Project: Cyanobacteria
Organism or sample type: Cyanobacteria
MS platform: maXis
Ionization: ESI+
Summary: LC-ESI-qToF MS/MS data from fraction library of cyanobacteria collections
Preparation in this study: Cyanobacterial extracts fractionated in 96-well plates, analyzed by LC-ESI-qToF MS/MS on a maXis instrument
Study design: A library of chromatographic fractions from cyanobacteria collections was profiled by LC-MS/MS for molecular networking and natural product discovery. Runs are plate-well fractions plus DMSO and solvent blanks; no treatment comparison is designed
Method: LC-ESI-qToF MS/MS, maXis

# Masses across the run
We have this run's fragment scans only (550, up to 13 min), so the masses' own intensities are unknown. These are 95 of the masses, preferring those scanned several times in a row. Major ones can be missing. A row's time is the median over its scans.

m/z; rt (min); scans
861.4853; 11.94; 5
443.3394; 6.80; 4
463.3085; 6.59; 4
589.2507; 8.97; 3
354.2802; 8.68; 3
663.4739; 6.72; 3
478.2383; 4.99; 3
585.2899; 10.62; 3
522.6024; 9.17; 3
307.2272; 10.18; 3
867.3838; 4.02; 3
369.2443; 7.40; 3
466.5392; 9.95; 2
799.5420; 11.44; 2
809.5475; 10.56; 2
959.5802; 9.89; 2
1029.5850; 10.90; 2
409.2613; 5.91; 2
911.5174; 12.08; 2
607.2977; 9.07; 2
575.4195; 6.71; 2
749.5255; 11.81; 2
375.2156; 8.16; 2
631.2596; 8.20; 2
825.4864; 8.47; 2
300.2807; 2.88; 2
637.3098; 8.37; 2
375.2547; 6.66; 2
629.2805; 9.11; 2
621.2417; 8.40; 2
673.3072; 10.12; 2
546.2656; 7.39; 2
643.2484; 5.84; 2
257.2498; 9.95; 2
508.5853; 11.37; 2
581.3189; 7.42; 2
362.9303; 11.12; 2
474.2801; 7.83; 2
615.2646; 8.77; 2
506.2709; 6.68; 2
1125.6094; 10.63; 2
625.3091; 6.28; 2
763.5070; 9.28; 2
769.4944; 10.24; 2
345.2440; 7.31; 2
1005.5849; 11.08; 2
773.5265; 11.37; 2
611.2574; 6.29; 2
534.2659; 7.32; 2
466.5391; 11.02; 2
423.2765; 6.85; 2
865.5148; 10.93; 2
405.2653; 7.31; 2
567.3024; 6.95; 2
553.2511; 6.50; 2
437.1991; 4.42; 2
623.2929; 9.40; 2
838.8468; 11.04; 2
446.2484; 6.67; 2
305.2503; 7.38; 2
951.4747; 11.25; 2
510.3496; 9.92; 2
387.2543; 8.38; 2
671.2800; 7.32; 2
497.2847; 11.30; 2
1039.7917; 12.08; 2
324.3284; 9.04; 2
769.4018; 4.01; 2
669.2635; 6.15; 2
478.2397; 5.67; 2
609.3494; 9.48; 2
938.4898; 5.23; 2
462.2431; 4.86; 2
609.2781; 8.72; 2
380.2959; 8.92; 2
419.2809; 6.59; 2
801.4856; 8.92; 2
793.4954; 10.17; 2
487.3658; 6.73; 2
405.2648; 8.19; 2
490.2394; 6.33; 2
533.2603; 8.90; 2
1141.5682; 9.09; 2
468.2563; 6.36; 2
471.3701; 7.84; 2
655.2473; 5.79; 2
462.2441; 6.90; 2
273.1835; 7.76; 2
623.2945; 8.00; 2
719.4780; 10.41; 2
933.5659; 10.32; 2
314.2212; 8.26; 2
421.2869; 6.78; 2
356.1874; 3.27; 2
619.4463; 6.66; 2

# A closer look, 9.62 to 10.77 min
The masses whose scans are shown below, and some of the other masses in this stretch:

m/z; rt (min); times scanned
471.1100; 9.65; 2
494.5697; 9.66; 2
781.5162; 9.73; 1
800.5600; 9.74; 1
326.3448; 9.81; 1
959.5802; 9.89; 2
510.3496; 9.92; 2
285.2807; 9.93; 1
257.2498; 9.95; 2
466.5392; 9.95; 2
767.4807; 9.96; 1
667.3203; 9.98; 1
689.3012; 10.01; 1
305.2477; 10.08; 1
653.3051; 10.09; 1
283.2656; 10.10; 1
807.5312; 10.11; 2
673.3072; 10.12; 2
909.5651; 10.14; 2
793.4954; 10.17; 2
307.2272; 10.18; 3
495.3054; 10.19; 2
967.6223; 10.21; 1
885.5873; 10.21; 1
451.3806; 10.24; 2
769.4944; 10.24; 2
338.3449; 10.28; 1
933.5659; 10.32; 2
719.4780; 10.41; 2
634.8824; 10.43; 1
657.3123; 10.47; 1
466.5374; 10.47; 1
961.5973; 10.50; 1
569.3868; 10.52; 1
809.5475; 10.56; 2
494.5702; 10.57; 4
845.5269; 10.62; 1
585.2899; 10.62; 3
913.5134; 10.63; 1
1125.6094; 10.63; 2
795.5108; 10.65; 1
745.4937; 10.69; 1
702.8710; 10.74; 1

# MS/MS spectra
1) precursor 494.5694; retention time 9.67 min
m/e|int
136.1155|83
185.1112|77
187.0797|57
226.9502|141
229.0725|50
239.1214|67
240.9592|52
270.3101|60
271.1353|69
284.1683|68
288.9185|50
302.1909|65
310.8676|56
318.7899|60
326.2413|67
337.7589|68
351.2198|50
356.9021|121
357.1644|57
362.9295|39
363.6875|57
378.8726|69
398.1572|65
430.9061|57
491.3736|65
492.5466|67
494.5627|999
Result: Tentative composition C34H72N+. This scan alone may not settle the call.

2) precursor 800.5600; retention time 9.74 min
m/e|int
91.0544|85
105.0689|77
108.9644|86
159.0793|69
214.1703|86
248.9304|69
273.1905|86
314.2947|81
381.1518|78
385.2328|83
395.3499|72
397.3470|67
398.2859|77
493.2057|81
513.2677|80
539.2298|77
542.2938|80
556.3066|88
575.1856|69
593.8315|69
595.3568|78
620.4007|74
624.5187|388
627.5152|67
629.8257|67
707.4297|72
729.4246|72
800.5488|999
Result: Tentative composition C43H78NO12+. This ion alone may not settle the call. Estimated probability 0.61.
Peaks: 91.0544: C7H7+ | 105.0689: C8H9+ | 159.0793: C11H11O+ | 385.2328: C24H33O4+ | 395.3499: C25H47O3+ | 397.3470: C28H45O+ | 513.2677: C26H41O10+ | 542.2938: C27H44NO10+ | 556.3066: C28H46NO10+ | 620.4007: C31H58NO11+ | 624.5187: C37H70NO6+ | 627.5152: C37H71O7+ | 800.5488: C43H78NO12+ precursor

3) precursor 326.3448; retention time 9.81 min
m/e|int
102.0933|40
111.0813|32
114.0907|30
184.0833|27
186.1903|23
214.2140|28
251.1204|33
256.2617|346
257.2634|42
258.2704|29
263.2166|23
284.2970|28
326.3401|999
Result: Likely formula C21H43NO ([M+H]+, ion C21H44NO+). Estimated probability 0.94. Class: Fatty Acyls.
Peaks: 111.0813: C7H11O+ | 114.0907: C6H12NO+ | 214.2140: C13H28NO+ | 256.2617: C16H34NO+ | 284.2970: C18H38NO+ | 326.3401: C21H44NO+ precursor
Ranked candidates for C21H43NO [M+H]+: amylamine-C16:0, CCCCCCCCCCCCCCCC(=O)NCCCCC, p=0.16 | N-(3-methylbutyl)hexadecanamide, CCCCCCCCCCCCCCCC(=O)NCCC(C)C, p=0.10 | CCCCCCCCCCCCCCCC(=O)NCC(C)CC (in silico), p=0.06 | other, p=0.68

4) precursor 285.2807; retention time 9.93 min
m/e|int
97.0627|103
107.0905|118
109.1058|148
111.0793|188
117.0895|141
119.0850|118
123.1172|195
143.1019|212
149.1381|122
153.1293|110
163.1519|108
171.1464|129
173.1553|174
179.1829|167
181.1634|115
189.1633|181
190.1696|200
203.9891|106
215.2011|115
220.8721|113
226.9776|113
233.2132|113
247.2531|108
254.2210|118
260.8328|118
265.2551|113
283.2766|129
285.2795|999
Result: Tentative composition C18H37O2+. This scan alone may not settle the call. Some main peaks are unassigned, so the spectrum may be mixed.

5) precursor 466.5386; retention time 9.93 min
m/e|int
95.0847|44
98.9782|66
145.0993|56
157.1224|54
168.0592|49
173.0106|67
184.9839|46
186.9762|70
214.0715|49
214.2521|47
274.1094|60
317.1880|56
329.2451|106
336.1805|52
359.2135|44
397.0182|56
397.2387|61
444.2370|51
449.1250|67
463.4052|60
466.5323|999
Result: Tentative composition C32H68N+. This scan alone may not settle the call.

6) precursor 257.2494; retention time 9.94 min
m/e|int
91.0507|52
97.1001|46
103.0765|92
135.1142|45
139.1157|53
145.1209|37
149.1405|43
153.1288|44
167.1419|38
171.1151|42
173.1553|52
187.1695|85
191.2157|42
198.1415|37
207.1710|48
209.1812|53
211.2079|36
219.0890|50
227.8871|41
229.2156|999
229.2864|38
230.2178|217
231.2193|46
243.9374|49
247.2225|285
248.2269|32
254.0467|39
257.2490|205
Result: Tentatively Ethyl myristate, CCCCCCCCCCCCCC(=O)OCC or a related isomer (C16H32O2, [M+H]+). Estimated probability 0.66. Class: Fatty Acyls.
Peaks: 97.1001: C7H13+ | 103.0765: C5H11O2+ | 173.1553: C10H21O2+ | 187.1695: C11H23O2+ | 229.2156: C14H29O2+ | 257.2490: C16H33O2+ precursor

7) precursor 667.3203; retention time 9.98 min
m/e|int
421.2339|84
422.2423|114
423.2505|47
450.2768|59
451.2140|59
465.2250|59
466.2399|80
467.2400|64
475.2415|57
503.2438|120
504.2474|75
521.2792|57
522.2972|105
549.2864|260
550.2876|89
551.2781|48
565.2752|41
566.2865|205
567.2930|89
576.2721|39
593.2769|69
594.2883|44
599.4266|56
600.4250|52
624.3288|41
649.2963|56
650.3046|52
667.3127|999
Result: Likely formula C38H42N4O7 ([M+H]+, ion C38H43N4O7+). Estimated probability 0.87.
Peaks: 422.2423: C25H32N3O3+ | 466.2399: C31H32NO3+ | 567.2930: C34H39N4O4+ | 593.2769: C35H37N4O5+ | 594.2883: C37H40NO6+ | 649.2963: C38H41N4O6+ | 667.3127: C38H43N4O7+ precursor
Ranked candidates for C38H42N4O7 [M+H]+: C=Cc1c(C)c2cc3nc(c4c5nc(cc6[nH]c(cc1[nH]2)c(C)c6CC)C(C)=C5C(=O)OC4(O)C(=O)OCC)C(CCC(=O)OCC)C3C, p=0.44 | COC(=O)CCC1=C(C)C2=NC1=CC1=NC(=Cc3[nH]c(c(=C(C)O)c3C)=CC3=NC(=C2)C(CCC(=O)OC)=C3C)C(C)=C1CCC(=O)OC, p=0.06 | CCOC(=O)CC(O)=c1c(C)c2[nH]c1=CC1=NC(=CC3=NC(=CC4=NC(=C2)C(C)=C4CCC(=O)OC)C(CCC(=O)OC)=C3C)C(C)=C1C, p=0.04 | other, p=0.46

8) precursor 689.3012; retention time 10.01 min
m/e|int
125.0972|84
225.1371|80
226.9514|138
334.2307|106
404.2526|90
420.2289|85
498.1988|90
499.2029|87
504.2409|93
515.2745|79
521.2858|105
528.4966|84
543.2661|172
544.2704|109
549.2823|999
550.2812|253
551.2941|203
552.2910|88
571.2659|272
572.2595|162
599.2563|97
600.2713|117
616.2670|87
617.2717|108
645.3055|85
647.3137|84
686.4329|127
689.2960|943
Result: Elutes with scan 7, and the two masses fit one molecule, C38H42N4O7, as [M+H]+ there and [M+Na]+ here. The ion is then C38H42N4NaO7+.
Peaks: 125.0972: C8H13O+ | 616.2670: C37H39NNaO6+ | 645.3055: C37H42N4NaO5+ | 689.2960: C38H42N4NaO7+ precursor

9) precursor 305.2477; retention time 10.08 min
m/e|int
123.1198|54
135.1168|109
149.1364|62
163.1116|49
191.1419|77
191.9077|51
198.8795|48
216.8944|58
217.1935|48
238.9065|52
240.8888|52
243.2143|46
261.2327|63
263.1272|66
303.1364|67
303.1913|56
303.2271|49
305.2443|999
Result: The ion is C18H34NaO2+. This ion alone may not settle the call.

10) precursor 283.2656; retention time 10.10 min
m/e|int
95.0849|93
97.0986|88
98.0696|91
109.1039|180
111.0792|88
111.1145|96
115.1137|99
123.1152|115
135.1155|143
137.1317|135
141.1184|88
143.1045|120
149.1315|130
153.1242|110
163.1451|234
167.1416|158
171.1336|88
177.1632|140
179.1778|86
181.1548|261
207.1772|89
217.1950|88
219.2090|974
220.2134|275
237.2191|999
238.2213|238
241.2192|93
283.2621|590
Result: Likely formula C18H34O2 ([M+H]+, ion C18H35O2+). Estimated probability 0.84. Class: Fatty Acyls.
Peaks: 95.0849: C7H11+ | 111.0792: C7H11O+ | 123.1152: C9H15+ | 135.1155: C10H15+ | 137.1317: C10H17+ | 149.1315: C11H17+ | 167.1416: C11H19O+ | 179.1778: C13H23+ | 217.1950: C16H25+ | 219.2090: C16H27+ | 237.2191: C16H29O+ | 283.2621: C18H35O2+ precursor

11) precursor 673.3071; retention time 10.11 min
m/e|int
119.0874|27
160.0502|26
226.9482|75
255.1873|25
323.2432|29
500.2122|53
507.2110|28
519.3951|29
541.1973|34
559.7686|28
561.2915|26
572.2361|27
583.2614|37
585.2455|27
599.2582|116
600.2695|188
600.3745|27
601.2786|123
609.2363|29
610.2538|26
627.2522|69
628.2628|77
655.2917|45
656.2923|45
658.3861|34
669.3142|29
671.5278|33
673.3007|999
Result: Tentative composition C38H42N4NaO6+. This scan alone may not settle the call. Estimated probability 0.61.
Peaks: 160.0502: C8H6N3O+ | 255.1873: C17H23N2+ | 600.2695: C37H39NNaO5+ | 627.2522: C36H36N4NaO5+ | 655.2917: C38H40N4NaO5+ | 673.3007: C38H42N4NaO6+ precursor

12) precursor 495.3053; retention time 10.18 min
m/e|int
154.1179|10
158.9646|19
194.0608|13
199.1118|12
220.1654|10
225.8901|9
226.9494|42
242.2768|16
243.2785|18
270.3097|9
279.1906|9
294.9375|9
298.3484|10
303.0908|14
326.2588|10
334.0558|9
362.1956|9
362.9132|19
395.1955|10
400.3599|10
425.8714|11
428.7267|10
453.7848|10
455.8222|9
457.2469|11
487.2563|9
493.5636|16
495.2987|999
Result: Tentative composition C29H45NaO3P+. This ion alone may not settle the call.

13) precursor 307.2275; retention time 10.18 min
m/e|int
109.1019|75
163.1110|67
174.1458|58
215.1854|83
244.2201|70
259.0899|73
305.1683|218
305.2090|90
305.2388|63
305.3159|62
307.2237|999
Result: Tentative composition C19H31O3+. This scan alone may not settle the call.

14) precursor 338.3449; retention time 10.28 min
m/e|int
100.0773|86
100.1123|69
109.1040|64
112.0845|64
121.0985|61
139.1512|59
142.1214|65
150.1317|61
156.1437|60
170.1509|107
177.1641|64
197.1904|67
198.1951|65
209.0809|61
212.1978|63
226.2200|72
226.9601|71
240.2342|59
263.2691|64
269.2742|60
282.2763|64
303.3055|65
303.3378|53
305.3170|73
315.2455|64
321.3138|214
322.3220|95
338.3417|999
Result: The ion is C22H44NO+. This scan alone may not settle the call.

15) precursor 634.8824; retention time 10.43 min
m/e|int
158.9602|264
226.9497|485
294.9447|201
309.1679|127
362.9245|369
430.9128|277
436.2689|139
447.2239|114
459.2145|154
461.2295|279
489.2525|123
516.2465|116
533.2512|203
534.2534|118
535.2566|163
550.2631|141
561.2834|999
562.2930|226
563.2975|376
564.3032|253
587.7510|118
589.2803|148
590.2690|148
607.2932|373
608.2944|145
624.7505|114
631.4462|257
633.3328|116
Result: Likely inorganic or metal-containing ion. This scan alone may not settle the call. Estimated probability 0.67.

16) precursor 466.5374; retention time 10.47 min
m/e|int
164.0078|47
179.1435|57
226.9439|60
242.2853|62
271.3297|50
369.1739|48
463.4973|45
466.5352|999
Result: Tentative composition C32H68N+. This scan alone may not settle the call.

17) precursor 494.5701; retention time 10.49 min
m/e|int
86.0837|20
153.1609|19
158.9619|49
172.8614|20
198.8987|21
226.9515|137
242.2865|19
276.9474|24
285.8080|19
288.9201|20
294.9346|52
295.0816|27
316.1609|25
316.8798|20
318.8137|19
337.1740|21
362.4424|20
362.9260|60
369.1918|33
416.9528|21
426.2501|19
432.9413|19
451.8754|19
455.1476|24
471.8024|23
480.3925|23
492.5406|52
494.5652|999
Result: Tentative composition C34H72N+. This scan alone may not settle the call.

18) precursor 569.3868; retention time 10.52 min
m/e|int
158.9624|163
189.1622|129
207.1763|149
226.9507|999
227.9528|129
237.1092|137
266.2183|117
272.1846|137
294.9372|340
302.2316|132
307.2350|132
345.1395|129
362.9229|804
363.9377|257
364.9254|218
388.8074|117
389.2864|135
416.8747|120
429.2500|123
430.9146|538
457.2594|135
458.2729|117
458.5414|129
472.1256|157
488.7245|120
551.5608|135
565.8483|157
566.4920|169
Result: Tentative composition C33H54NaO6+. This ion alone may not settle the call. Some main peaks are unassigned, so the spectrum may be mixed.

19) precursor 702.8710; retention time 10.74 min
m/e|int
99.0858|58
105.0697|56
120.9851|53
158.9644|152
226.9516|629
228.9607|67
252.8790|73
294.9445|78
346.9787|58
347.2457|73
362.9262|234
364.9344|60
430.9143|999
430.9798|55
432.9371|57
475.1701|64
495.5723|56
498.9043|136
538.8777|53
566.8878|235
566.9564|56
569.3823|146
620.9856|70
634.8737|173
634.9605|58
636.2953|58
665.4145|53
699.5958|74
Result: Probably not a sample metabolite as such: salt cluster ion, C10H6O16F6Na9+. This scan alone may not settle the call. Estimated probability 0.81.

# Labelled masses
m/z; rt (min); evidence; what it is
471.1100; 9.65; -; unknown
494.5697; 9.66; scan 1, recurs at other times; tentatively C34H72N+ (perhaps background, or a peak's tail)
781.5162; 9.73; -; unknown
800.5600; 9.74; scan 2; tentatively C43H78NO12+
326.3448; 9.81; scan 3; probably C21H43NO [M+H]+
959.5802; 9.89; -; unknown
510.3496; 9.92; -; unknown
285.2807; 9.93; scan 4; tentatively C18H37O2+ (the spectrum may be mixed)
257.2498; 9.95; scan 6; tentatively Ethyl myristate or an isomer, C16H32O2 [M+H]+
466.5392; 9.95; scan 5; tentatively C32H68N+
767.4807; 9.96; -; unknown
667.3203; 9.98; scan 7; probably C38H42N4O7 [M+H]+
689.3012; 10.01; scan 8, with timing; probably [M+Na]+ of the molecule that gives 667.3203 (C38H42N4O7)
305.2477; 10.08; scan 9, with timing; probably [M+Na]+ of the molecule that gives 283.2656 (C18H34O2)
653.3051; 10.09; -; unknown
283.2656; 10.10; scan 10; probably C18H34O2 [M+H]+
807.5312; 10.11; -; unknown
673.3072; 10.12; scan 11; tentatively C38H42N4NaO6+
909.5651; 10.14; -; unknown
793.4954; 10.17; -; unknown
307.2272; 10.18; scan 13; tentatively C19H31O3+
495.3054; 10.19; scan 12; tentatively C29H45NaO3P+
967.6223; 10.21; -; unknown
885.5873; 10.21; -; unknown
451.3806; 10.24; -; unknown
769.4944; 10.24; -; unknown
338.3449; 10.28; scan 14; probably C22H44NO+
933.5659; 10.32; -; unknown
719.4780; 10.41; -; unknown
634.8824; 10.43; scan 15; probably an inorganic or metal-containing ion
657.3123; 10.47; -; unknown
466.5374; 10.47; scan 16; tentatively C32H68N+
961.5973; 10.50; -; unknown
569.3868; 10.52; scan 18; tentatively C33H54NaO6+ (the spectrum may be mixed)
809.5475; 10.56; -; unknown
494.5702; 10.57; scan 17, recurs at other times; tentatively C34H72N+ (perhaps background, or a peak's tail)
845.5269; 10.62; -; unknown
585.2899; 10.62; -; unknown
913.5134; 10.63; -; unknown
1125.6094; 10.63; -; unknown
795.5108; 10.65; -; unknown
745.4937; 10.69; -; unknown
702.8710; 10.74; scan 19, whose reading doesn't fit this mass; unknown

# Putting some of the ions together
- At 9.98 min, 2 masses probably come from one molecule, C38H42N4O7: 667.3203 [M+H]+ and 689.3012 [M+Na]+.
- At 10.10 min, 2 masses probably come from one molecule, C18H34O2: 283.2656 [M+H]+ and 305.2477 [M+Na]+.